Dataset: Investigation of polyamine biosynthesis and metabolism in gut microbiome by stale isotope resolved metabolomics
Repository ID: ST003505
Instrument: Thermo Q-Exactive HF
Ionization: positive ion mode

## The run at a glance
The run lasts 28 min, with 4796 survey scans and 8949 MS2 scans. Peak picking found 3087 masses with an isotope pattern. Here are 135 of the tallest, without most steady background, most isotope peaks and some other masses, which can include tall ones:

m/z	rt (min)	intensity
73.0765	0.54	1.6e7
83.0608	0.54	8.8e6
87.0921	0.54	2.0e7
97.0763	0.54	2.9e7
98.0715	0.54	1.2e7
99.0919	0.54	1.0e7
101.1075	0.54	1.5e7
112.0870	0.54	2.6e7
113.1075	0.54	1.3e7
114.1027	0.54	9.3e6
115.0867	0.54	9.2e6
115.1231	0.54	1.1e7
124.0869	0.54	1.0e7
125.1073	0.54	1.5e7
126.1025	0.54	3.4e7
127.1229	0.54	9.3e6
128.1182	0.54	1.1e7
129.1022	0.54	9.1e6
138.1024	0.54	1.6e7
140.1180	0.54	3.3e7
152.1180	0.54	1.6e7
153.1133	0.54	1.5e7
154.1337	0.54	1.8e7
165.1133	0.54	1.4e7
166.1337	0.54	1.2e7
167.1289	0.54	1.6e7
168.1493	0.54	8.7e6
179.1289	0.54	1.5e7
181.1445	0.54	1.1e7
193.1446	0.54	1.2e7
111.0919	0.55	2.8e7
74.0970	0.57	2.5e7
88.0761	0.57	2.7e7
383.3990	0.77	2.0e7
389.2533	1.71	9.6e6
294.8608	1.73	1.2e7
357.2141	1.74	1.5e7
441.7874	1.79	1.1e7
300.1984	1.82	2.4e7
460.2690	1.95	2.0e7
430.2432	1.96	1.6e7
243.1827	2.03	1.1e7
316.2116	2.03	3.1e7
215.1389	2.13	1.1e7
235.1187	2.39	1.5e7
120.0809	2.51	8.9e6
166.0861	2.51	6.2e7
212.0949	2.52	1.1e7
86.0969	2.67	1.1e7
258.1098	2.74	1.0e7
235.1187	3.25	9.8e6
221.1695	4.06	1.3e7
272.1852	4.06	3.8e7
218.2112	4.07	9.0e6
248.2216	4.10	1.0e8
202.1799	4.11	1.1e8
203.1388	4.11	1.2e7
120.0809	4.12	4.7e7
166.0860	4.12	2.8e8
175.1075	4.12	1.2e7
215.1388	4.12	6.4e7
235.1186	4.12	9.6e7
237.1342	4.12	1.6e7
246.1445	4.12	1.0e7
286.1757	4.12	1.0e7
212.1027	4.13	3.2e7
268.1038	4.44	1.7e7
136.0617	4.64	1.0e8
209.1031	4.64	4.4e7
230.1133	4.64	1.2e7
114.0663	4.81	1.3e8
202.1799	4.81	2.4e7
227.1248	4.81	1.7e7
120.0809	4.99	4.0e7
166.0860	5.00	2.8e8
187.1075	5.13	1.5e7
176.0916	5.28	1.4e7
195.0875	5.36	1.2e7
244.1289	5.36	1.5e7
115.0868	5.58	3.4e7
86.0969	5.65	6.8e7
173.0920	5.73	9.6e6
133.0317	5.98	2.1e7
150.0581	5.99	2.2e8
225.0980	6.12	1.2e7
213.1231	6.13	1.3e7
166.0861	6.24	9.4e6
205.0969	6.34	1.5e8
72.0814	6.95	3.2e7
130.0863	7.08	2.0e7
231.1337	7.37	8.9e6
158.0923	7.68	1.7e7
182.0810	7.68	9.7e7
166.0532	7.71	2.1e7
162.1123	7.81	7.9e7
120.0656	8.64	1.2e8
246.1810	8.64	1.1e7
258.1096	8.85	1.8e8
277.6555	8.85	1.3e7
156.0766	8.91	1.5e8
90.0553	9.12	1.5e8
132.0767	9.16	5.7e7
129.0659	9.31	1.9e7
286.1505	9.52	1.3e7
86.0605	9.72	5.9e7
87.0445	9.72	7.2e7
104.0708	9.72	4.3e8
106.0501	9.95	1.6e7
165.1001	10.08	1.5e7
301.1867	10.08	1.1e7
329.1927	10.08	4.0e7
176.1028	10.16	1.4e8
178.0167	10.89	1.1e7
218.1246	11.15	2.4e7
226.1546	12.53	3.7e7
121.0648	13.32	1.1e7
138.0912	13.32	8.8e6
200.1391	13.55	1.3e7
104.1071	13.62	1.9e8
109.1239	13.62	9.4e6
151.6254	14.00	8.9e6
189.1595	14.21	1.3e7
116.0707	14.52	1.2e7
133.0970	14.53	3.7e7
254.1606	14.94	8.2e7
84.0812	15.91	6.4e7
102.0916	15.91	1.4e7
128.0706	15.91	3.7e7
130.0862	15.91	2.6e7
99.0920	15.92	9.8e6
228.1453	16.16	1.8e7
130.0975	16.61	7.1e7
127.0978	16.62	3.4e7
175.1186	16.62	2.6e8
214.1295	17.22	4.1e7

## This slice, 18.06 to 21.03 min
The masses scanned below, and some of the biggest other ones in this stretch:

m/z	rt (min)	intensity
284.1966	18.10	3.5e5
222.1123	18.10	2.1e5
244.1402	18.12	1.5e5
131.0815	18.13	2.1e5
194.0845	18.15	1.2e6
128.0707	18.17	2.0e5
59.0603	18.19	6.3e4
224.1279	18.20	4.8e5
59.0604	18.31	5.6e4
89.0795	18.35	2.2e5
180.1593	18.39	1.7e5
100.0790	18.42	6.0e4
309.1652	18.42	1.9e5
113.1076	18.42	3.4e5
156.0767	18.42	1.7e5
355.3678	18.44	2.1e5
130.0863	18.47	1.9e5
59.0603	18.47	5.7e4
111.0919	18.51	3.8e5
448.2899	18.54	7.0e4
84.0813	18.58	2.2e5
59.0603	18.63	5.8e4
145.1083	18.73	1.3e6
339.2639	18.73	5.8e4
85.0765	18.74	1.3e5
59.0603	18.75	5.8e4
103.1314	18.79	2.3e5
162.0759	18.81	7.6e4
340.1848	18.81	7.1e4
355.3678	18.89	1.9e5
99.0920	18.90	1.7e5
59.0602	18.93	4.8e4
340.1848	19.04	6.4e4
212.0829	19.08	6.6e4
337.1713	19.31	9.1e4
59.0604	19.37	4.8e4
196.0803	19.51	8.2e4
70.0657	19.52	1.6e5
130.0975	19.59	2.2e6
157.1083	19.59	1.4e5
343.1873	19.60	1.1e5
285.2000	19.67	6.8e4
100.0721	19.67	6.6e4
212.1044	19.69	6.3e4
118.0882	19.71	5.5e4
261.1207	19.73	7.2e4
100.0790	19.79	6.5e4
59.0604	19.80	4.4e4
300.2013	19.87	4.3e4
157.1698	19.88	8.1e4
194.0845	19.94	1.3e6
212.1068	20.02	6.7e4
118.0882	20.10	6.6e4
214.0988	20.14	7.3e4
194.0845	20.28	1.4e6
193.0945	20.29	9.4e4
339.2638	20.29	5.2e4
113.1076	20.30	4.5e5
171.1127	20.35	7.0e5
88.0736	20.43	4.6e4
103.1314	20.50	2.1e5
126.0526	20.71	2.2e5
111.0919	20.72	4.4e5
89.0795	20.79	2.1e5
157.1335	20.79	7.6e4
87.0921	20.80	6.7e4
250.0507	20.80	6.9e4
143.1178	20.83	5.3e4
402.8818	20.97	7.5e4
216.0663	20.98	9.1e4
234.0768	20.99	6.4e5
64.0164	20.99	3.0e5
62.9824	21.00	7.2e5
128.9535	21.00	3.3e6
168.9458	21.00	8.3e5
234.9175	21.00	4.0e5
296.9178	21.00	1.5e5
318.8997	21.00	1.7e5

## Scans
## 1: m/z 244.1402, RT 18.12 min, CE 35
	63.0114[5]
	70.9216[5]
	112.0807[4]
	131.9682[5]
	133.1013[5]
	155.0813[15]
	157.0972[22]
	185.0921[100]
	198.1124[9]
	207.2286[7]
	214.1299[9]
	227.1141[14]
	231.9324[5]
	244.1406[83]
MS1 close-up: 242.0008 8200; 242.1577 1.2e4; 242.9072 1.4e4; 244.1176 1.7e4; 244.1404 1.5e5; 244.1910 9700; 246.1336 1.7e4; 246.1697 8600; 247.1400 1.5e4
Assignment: Likely formula C9H17N5O3 ([M+H]+, ion C9H18N5O3+). Class: Carboxylic acids and derivatives.
Possible structures for C9H17N5O3 [M+H]+ (probability):
  N=C(N)NCCCC1NC(=O)C(CO)NC1=O (in silico), p=0.11
  other, p=0.89
Peak formulas, by exact mass:
  m/z 155.0813 C7H11N2O2+
  m/z 157.0972 C7H13N2O2+
  m/z 185.0921 C8H13N2O3+
  m/z 214.1299 C8H16N5O2+
  m/z 227.1141 C9H15N4O3+
  m/z 244.1406 C9H18N5O3+ precursor

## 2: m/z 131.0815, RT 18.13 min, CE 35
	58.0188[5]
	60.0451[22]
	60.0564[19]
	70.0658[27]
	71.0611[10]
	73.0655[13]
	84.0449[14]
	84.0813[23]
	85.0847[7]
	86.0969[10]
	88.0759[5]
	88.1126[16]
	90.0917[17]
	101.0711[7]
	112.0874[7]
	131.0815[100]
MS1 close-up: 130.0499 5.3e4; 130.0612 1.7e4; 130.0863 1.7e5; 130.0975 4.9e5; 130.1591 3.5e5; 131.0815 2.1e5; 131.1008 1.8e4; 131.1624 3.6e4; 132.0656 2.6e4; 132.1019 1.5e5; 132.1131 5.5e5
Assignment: Ion formula C5H11N2O2+; adduct and structure open.
Peak formulas, by exact mass:
  m/z 60.0451 C2H6NO+
  m/z 70.0658 C4H8N+
  m/z 71.0611 C3H7N2+
  m/z 73.0655 C4H9O+
  m/z 84.0449 C4H6NO+
  m/z 88.0759 C4H10NO+
  m/z 101.0711 C4H9N2O+
  m/z 131.0815 C5H11N2O2+ precursor

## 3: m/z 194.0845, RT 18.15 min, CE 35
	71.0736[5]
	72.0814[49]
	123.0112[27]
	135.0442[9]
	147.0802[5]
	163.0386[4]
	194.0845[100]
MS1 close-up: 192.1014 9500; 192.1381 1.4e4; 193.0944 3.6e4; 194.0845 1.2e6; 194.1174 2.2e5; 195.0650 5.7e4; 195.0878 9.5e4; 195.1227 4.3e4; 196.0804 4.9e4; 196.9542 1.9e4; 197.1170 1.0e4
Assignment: Tentatively 3-[2-hydroxypropyl(methyl)amino]propane-1-sulfonic acid, CC(O)CN(C)CCCS(=O)(=O)O or a related isomer (C7H17NO4S, [M+H-H2O]+).
Possible structures for C7H17NO4S [M+H-H2O]+ (probability):
  3-[2-hydroxypropyl(methyl)amino]propane-1-sulfonic acid, CC(O)CN(C)CCCS(=O)(=O)O, p=0.27
  C[N+](C)(CCO)CCCS(=O)(=O)[O-], p=0.03
  other, p=0.70
Peak formulas, by exact mass:
  m/z 72.0814 C4H10N+
  m/z 123.0112 C3H7O3S+
  m/z 194.0845 C7H16NO3S+ precursor

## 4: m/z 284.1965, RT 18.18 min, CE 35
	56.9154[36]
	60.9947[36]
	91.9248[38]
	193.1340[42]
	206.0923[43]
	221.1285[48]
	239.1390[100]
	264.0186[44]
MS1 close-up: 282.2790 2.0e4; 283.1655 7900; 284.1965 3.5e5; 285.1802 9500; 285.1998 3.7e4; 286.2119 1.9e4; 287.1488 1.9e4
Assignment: Ion formula probably C14H26N3O3+. A better scan would help confirm this.

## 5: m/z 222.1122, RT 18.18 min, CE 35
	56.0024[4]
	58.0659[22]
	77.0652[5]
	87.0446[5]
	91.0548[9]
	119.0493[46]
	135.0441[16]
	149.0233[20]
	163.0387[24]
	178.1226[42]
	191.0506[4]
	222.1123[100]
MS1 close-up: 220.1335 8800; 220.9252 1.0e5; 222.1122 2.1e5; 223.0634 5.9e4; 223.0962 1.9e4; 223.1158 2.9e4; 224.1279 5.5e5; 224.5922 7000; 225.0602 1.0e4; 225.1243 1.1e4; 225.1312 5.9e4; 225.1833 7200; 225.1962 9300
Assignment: Ion formula C12H16NO3+; adduct and structure open.
Possible structures for C12H16NO3 [M]+ (probability):
  C[N+](C)(C)CC(=O)c1ccc(C(=O)O)cc1 (in silico), p=0.09
  C[N+](C)(C)C(C(=O)O)C(=O)c1ccccc1 (in silico), p=0.07
  other, p=0.84
Peak formulas, by exact mass:
  m/z 58.0659 C3H8N+
  m/z 87.0446 C4H7O2+
  m/z 91.0548 C7H7+
  m/z 119.0493 C8H7O+
  m/z 135.0441 C8H7O2+
  m/z 149.0233 C8H5O3+
  m/z 163.0387 C9H7O3+
  m/z 178.1226 C11H16NO+
  m/z 222.1123 C12H16NO3+ precursor

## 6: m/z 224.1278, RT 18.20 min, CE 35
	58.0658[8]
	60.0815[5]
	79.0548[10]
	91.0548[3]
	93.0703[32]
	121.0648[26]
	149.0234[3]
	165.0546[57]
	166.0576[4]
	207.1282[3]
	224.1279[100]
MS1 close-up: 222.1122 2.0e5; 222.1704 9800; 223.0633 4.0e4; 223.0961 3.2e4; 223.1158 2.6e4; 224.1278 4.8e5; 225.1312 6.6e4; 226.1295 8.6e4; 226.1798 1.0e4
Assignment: Ion formula C12H18NO3+; adduct and structure open.
Possible structures for C12H18NO3 [M]+ (probability):
  tyrosine betaine, C[N+](C)(C)C(Cc1ccc(O)cc1)C(=O)O, p=0.10
  C[N+](C)(C)CC(OC(=O)O)c1ccccc1 (in silico), p=0.05
  other, p=0.85
Peak formulas, by exact mass:
  m/z 58.0658 C3H8N+
  m/z 60.0815 C3H10N+
  m/z 79.0548 C6H7+
  m/z 91.0548 C7H7+
  m/z 93.0703 C7H9+
  m/z 121.0648 C8H9O+
  m/z 165.0546 C9H9O3+
  m/z 224.1279 C12H18NO3+ precursor

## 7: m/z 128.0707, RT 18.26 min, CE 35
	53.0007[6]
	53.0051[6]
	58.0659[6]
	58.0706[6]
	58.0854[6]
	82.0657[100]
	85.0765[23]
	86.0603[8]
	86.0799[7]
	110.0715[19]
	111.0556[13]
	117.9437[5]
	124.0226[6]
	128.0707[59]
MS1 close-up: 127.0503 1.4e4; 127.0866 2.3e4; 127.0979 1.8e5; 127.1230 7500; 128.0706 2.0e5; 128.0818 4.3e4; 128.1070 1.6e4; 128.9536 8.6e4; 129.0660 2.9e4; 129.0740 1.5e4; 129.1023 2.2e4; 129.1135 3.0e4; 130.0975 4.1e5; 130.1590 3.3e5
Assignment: Likely formula C6H9NO2 ([M+H]+, ion C6H10NO2+).
Possible structures for C6H9NO2 [M+H]+ (probability):
  2,3,4,5-tetrahydropyridine-2-carboxylic acid, O=C(O)C1CCCC=N1, p=0.35
  4-Methylene-proline, C=C1CNC(C(=O)O)C1, p=0.11
  other, p=0.54
Peak formulas, by exact mass:
  m/z 58.0659 C3H8N+
  m/z 82.0657 C5H8N+
  m/z 86.0603 C4H8NO+
  m/z 128.0707 C6H10NO2+ precursor

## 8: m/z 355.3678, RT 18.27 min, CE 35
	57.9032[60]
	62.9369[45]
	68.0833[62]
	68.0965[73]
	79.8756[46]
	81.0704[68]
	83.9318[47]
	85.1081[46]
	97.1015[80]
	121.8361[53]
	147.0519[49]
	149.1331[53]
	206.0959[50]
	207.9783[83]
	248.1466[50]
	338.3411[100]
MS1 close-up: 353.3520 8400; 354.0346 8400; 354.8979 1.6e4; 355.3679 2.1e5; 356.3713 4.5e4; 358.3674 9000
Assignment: Ion formula probably C22H47N2O+. Much of the strong signal is not assigned to this ion.

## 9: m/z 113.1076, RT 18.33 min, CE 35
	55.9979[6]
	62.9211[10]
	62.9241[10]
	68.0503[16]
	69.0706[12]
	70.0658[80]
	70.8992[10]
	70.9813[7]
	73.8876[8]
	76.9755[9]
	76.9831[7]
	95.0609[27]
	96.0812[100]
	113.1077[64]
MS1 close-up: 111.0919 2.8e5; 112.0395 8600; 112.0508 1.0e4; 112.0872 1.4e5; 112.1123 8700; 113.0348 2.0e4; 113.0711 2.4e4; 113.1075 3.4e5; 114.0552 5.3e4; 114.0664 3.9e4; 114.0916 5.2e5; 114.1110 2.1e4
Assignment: Ion formula probably C6H13N2+. This spectrum alone may not be enough to confirm it.
Possible structures for C6H12N2 [M+H]+ (probability):
  6-aminohexanenitrile, N#CCCCCCN, p=0.10
  other, p=0.90
Peak formulas, by exact mass:
  m/z 68.0503 C4H6N+
  m/z 69.0706 C5H9+
  m/z 70.0658 C4H8N+
  m/z 96.0812 C6H10N+
  m/z 113.1077 C6H13N2+ precursor

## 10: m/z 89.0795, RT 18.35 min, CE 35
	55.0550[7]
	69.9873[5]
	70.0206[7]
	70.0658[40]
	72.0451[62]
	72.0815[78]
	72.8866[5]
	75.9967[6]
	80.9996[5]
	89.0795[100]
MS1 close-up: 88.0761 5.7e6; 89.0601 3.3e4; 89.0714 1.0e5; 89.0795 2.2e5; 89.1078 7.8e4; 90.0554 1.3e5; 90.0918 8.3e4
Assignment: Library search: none. Formula: undetermined. The spectrum may be mixed.

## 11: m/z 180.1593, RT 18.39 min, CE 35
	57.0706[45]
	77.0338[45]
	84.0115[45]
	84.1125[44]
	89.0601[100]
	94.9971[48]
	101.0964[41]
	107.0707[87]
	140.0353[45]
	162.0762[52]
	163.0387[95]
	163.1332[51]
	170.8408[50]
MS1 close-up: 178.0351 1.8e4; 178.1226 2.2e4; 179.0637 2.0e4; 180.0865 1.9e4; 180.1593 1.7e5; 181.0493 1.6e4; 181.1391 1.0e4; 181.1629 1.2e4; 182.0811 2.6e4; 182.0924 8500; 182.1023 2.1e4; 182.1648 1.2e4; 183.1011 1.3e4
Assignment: Ion formula probably C8H22NO3+. Much of the strong signal is not assigned to this ion.

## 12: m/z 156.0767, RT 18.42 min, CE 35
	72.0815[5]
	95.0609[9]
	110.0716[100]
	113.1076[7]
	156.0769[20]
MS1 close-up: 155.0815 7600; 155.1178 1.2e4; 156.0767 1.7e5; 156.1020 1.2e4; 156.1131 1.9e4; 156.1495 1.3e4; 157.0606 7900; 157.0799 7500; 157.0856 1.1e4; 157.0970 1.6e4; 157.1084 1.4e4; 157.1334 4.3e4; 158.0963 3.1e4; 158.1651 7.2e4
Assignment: Tentatively histidine, NC(Cc1c[nH]cn1)C(=O)O or a related isomer (C6H9N3O2, [M+H]+). Class: Carboxylic acids and derivatives.
Possible structures for C6H9N3O2 [M+H]+ (probability):
  histidine, NC(Cc1c[nH]cn1)C(=O)O, p=0.46
  other, p=0.54
Peak formulas, by exact mass:
  m/z 72.0815 C4H10N+
  m/z 95.0609 C5H7N2+
  m/z 110.0716 C5H8N3+
  m/z 156.0769 C6H10N3O2+ precursor

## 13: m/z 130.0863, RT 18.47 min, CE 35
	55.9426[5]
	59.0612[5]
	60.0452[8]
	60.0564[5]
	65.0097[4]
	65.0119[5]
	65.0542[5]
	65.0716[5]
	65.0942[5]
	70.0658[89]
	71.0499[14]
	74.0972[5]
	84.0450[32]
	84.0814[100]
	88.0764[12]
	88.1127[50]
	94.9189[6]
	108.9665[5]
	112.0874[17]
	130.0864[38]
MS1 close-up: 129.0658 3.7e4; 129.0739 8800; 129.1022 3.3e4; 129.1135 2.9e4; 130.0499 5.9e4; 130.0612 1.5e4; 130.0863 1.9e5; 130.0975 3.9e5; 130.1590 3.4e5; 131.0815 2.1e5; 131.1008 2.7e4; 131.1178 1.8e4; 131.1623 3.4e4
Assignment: Likely formula C6H11NO2 ([M+H]+, ion C6H12NO2+). The spectrum may be mixed.
Peak formulas, by exact mass:
  m/z 60.0452 C2H6NO+
  m/z 70.0658 C4H8N+
  m/z 71.0499 C4H7O+
  m/z 74.0972 C4H12N+
  m/z 84.0450 C4H6NO+
  m/z 84.0814 C5H10N+
  m/z 88.0764 C4H10NO+
  m/z 130.0864 C6H12NO2+ precursor

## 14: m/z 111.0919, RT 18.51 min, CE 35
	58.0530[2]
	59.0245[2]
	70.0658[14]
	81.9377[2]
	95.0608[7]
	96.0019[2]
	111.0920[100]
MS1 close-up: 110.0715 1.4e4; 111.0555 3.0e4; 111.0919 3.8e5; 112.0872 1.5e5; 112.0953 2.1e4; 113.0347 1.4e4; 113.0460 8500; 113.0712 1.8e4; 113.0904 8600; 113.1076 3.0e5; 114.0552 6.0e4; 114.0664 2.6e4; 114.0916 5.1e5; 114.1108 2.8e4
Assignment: Ion formula probably C6H11N2+.
Peak formulas, by exact mass:
  m/z 70.0658 C4H8N+
  m/z 95.0608 C5H7N2+
  m/z 111.0920 C6H11N2+ precursor

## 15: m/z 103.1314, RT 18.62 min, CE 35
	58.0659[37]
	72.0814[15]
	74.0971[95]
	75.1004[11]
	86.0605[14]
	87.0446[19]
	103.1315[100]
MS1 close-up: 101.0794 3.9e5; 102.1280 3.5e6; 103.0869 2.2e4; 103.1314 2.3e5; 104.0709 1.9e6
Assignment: [M+H]+ of C6H15N; best candidate, uncertain: Triethylamine, CCN(CC)CC. Class: Organonitrogen compounds. What was isolated is the M+1 isotope of that ion.

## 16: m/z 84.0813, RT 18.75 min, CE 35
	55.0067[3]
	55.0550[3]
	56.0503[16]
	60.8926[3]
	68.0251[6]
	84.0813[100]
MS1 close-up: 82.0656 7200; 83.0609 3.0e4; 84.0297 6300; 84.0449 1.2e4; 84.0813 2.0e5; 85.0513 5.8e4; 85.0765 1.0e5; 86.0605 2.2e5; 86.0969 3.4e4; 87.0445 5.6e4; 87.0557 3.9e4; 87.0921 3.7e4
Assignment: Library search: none. Formula: undetermined. Mass differences fit C2H4 to 56.0503. Low-mass fragments fit 56.0503 C3H6N+, 55.0550 C4H7+.

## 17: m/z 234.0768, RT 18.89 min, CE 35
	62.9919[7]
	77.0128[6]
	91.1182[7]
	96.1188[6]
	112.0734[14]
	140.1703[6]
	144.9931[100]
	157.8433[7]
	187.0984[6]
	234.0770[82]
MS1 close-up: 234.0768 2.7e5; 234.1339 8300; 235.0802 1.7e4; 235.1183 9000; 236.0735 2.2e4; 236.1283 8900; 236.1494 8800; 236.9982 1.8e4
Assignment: Ion formula probably C7H17NNaO4S+.
Possible structures for C7H17NO4S [M+Na]+ (probability):
  C[N+](C)(CCO)CCCS(=O)(=O)[O-], p=0.14
  other, p=0.86
Peak formulas, by exact mass:
  m/z 112.0734 C4H11NNaO+
  m/z 144.9931 C3H6NaO3S+
  m/z 234.0770 C7H17NNaO4S+ precursor

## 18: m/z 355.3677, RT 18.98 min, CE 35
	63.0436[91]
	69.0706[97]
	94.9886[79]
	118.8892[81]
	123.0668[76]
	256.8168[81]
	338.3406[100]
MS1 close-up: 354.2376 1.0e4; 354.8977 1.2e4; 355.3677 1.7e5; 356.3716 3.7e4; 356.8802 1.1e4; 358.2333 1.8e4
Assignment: Ion formula probably C22H47N2O+. A better scan would help confirm this. Much of the strong signal is not assigned to this ion.

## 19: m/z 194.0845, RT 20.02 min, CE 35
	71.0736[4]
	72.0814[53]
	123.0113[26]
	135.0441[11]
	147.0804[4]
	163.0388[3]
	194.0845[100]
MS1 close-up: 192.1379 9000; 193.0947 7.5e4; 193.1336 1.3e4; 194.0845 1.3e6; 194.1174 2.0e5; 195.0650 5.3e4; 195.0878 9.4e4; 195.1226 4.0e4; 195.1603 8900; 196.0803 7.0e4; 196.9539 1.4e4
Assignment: Tentatively 3-[2-hydroxypropyl(methyl)amino]propane-1-sulfonic acid, CC(O)CN(C)CCCS(=O)(=O)O or a related isomer (C7H17NO4S, [M+H-H2O]+).
Possible structures for C7H17NO4S [M+H-H2O]+ (probability):
  3-[2-hydroxypropyl(methyl)amino]propane-1-sulfonic acid, CC(O)CN(C)CCCS(=O)(=O)O, p=0.27
  C[N+](C)(CCO)CCCS(=O)(=O)[O-], p=0.03
  other, p=0.70
Peak formulas, by exact mass:
  m/z 72.0814 C4H10N+
  m/z 123.0113 C3H7O3S+
  m/z 194.0845 C7H16NO3S+ precursor

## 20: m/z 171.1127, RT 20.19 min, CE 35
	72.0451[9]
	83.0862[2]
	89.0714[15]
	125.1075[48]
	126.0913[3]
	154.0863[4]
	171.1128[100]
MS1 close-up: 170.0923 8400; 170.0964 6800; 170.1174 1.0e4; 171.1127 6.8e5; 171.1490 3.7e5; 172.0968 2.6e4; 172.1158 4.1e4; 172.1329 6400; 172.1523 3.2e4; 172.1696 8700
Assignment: Likely formula C8H14N2O2 ([M+H]+, ion C8H15N2O2+). Class: Carboxylic acids and derivatives.
Peak formulas, by exact mass:
  m/z 72.0451 C3H6NO+
  m/z 83.0862 C6H11+
  m/z 89.0714 C3H9N2O+
  m/z 125.1075 C7H13N2+
  m/z 126.0913 C7H12NO+
  m/z 154.0863 C8H12NO2+
  m/z 171.1128 C8H15N2O2+ precursor

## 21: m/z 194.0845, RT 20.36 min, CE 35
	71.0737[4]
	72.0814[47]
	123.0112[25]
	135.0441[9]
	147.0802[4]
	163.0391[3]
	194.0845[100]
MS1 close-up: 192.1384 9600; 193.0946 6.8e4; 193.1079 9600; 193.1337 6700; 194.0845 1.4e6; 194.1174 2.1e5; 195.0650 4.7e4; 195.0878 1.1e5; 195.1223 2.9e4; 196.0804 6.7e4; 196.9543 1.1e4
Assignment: Tentatively 3-[2-hydroxypropyl(methyl)amino]propane-1-sulfonic acid, CC(O)CN(C)CCCS(=O)(=O)O or a related isomer (C7H17NO4S, [M+H-H2O]+).
Possible structures for C7H17NO4S [M+H-H2O]+ (probability):
  3-[2-hydroxypropyl(methyl)amino]propane-1-sulfonic acid, CC(O)CN(C)CCCS(=O)(=O)O, p=0.27
  C[N+](C)(CCO)CCCS(=O)(=O)[O-], p=0.03
  other, p=0.70
Peak formulas, by exact mass:
  m/z 72.0814 C4H10N+
  m/z 123.0112 C3H7O3S+
  m/z 194.0845 C7H16NO3S+ precursor

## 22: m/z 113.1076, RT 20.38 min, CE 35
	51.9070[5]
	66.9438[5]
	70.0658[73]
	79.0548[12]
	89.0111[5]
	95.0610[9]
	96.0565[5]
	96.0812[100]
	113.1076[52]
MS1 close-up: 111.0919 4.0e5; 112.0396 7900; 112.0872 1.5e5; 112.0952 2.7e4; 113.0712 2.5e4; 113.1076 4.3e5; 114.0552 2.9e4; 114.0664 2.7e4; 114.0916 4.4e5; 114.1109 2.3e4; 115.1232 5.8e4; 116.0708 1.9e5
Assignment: Likely formula C6H12N2 ([M+H]+, ion C6H13N2+).
Peak formulas, by exact mass:
  m/z 70.0658 C4H8N+
  m/z 96.0812 C6H10N+
  m/z 113.1076 C6H13N2+ precursor

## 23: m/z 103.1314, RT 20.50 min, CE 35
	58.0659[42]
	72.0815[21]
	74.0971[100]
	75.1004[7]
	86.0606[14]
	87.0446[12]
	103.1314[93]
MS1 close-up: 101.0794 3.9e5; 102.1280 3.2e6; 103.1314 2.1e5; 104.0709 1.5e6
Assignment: [M+H]+ of C6H15N; best candidate, uncertain: Triethylamine, CCN(CC)CC. Class: Organonitrogen compounds. What was isolated is the M+1 isotope of that ion.

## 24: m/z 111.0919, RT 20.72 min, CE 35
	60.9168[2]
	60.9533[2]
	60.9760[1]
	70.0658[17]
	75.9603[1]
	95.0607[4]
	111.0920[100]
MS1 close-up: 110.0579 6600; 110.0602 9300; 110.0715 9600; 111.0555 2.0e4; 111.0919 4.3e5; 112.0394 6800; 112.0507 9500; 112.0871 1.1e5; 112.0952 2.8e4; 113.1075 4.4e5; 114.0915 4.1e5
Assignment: Ion formula probably C6H11N2+.
Peak formulas, by exact mass:
  m/z 70.0658 C4H8N+
  m/z 95.0607 C5H7N2+
  m/z 111.0920 C6H11N2+ precursor

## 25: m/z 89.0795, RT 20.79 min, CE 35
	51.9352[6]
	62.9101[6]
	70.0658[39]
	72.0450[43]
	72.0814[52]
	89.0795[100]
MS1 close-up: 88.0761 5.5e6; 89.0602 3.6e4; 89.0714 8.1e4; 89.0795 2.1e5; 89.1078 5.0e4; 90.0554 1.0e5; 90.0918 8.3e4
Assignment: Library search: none. Formula: undetermined. The spectrum may be mixed.

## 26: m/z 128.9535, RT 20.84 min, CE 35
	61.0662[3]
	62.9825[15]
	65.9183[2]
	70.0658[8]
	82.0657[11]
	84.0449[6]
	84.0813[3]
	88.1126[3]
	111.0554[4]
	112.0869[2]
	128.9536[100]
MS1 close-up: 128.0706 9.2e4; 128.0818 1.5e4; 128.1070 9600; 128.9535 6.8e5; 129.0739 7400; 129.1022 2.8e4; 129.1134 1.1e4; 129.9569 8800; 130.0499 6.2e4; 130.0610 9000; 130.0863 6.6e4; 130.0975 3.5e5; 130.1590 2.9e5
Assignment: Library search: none. Formula: undetermined.

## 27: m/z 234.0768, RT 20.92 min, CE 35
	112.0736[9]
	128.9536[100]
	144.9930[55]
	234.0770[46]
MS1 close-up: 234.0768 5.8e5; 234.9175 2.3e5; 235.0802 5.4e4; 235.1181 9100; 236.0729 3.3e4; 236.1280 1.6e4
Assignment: Ion formula probably C7H17NNaO4S+.

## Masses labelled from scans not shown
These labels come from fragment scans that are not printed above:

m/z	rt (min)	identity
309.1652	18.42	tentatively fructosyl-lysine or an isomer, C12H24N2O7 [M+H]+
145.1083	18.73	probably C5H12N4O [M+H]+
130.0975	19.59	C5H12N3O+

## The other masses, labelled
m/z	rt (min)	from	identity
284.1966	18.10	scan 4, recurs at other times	tentatively C14H26N3O3+ (perhaps background, or a peak's tail)
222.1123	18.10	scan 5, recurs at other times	C12H16NO3+ (perhaps background, or a peak's tail)
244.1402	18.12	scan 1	probably C9H17N5O3 [M+H]+
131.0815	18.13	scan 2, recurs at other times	C5H11N2O2+ (perhaps background, or a peak's tail)
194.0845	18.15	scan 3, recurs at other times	tentatively 3-[2-hydroxypropyl(methyl)amino]propane-1-sulfonic acid or an isomer, C7H17NO4S [M+H-H2O]+, usually a lab contaminant (perhaps background, or a peak's tail)
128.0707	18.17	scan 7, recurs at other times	probably C6H9NO2 [M+H]+ (perhaps background, or a peak's tail)
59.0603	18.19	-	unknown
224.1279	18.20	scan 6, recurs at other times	C12H18NO3+ (perhaps background, or a peak's tail)
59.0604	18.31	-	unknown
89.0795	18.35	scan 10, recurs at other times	unknown (perhaps background, or a peak's tail)
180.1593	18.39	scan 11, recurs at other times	tentatively C8H22NO3+ (the spectrum may be mixed) (perhaps background, or a peak's tail)
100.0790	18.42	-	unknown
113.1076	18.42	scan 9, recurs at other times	tentatively C6H13N2+ (perhaps background, or a peak's tail)
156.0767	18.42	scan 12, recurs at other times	tentatively histidine or an isomer, C6H9N3O2 [M+H]+ (perhaps background, or a peak's tail)
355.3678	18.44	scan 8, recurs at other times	tentatively C22H47N2O+ (the spectrum may be mixed) (perhaps background, or a peak's tail)
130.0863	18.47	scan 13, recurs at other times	probably C6H11NO2 [M+H]+ (the spectrum may be mixed) (perhaps background, or a peak's tail)
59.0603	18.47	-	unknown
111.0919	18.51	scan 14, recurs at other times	tentatively C6H11N2+ (perhaps background, or a peak's tail)
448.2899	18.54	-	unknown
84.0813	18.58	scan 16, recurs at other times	unknown (perhaps background, or a peak's tail)
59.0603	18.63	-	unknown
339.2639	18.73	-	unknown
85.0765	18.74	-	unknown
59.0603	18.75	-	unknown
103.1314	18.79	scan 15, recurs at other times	perhaps an isotope peak of C6H16N+ (perhaps background, or a peak's tail)
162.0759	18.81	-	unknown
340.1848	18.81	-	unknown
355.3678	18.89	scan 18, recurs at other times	tentatively C22H47N2O+ (the spectrum may be mixed) (perhaps background, or a peak's tail)
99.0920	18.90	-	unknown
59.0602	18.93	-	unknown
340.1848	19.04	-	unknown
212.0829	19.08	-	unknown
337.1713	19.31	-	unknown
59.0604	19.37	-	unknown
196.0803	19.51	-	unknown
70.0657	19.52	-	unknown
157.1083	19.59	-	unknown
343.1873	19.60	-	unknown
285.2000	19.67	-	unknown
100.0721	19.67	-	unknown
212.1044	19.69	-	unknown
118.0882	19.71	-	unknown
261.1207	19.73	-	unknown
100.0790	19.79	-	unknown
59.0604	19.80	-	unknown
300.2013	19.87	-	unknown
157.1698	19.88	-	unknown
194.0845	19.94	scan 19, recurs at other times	tentatively 3-[2-hydroxypropyl(methyl)amino]propane-1-sulfonic acid or an isomer, C7H17NO4S [M+H-H2O]+, usually a lab contaminant (perhaps background, or a peak's tail)
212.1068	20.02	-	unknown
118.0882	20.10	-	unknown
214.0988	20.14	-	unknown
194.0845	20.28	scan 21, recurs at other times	tentatively 3-[2-hydroxypropyl(methyl)amino]propane-1-sulfonic acid or an isomer, C7H17NO4S [M+H-H2O]+, usually a lab contaminant (perhaps background, or a peak's tail)
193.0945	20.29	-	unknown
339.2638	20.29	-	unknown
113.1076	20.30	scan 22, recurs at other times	probably C6H12N2 [M+H]+ (perhaps background, or a peak's tail)
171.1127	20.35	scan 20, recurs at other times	probably C8H14N2O2 [M+H]+ (perhaps background, or a peak's tail)
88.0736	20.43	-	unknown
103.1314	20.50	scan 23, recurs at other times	perhaps an isotope peak of C6H16N+ (perhaps background, or a peak's tail)
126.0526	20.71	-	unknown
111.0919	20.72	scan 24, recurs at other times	tentatively C6H11N2+ (perhaps background, or a peak's tail)
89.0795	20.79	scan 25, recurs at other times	unknown (perhaps background, or a peak's tail)
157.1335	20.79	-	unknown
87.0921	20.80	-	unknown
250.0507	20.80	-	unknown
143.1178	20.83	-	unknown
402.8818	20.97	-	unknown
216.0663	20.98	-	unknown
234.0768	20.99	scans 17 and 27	tentatively C7H17NNaO4S+
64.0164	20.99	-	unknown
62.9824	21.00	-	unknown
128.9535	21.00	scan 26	unknown
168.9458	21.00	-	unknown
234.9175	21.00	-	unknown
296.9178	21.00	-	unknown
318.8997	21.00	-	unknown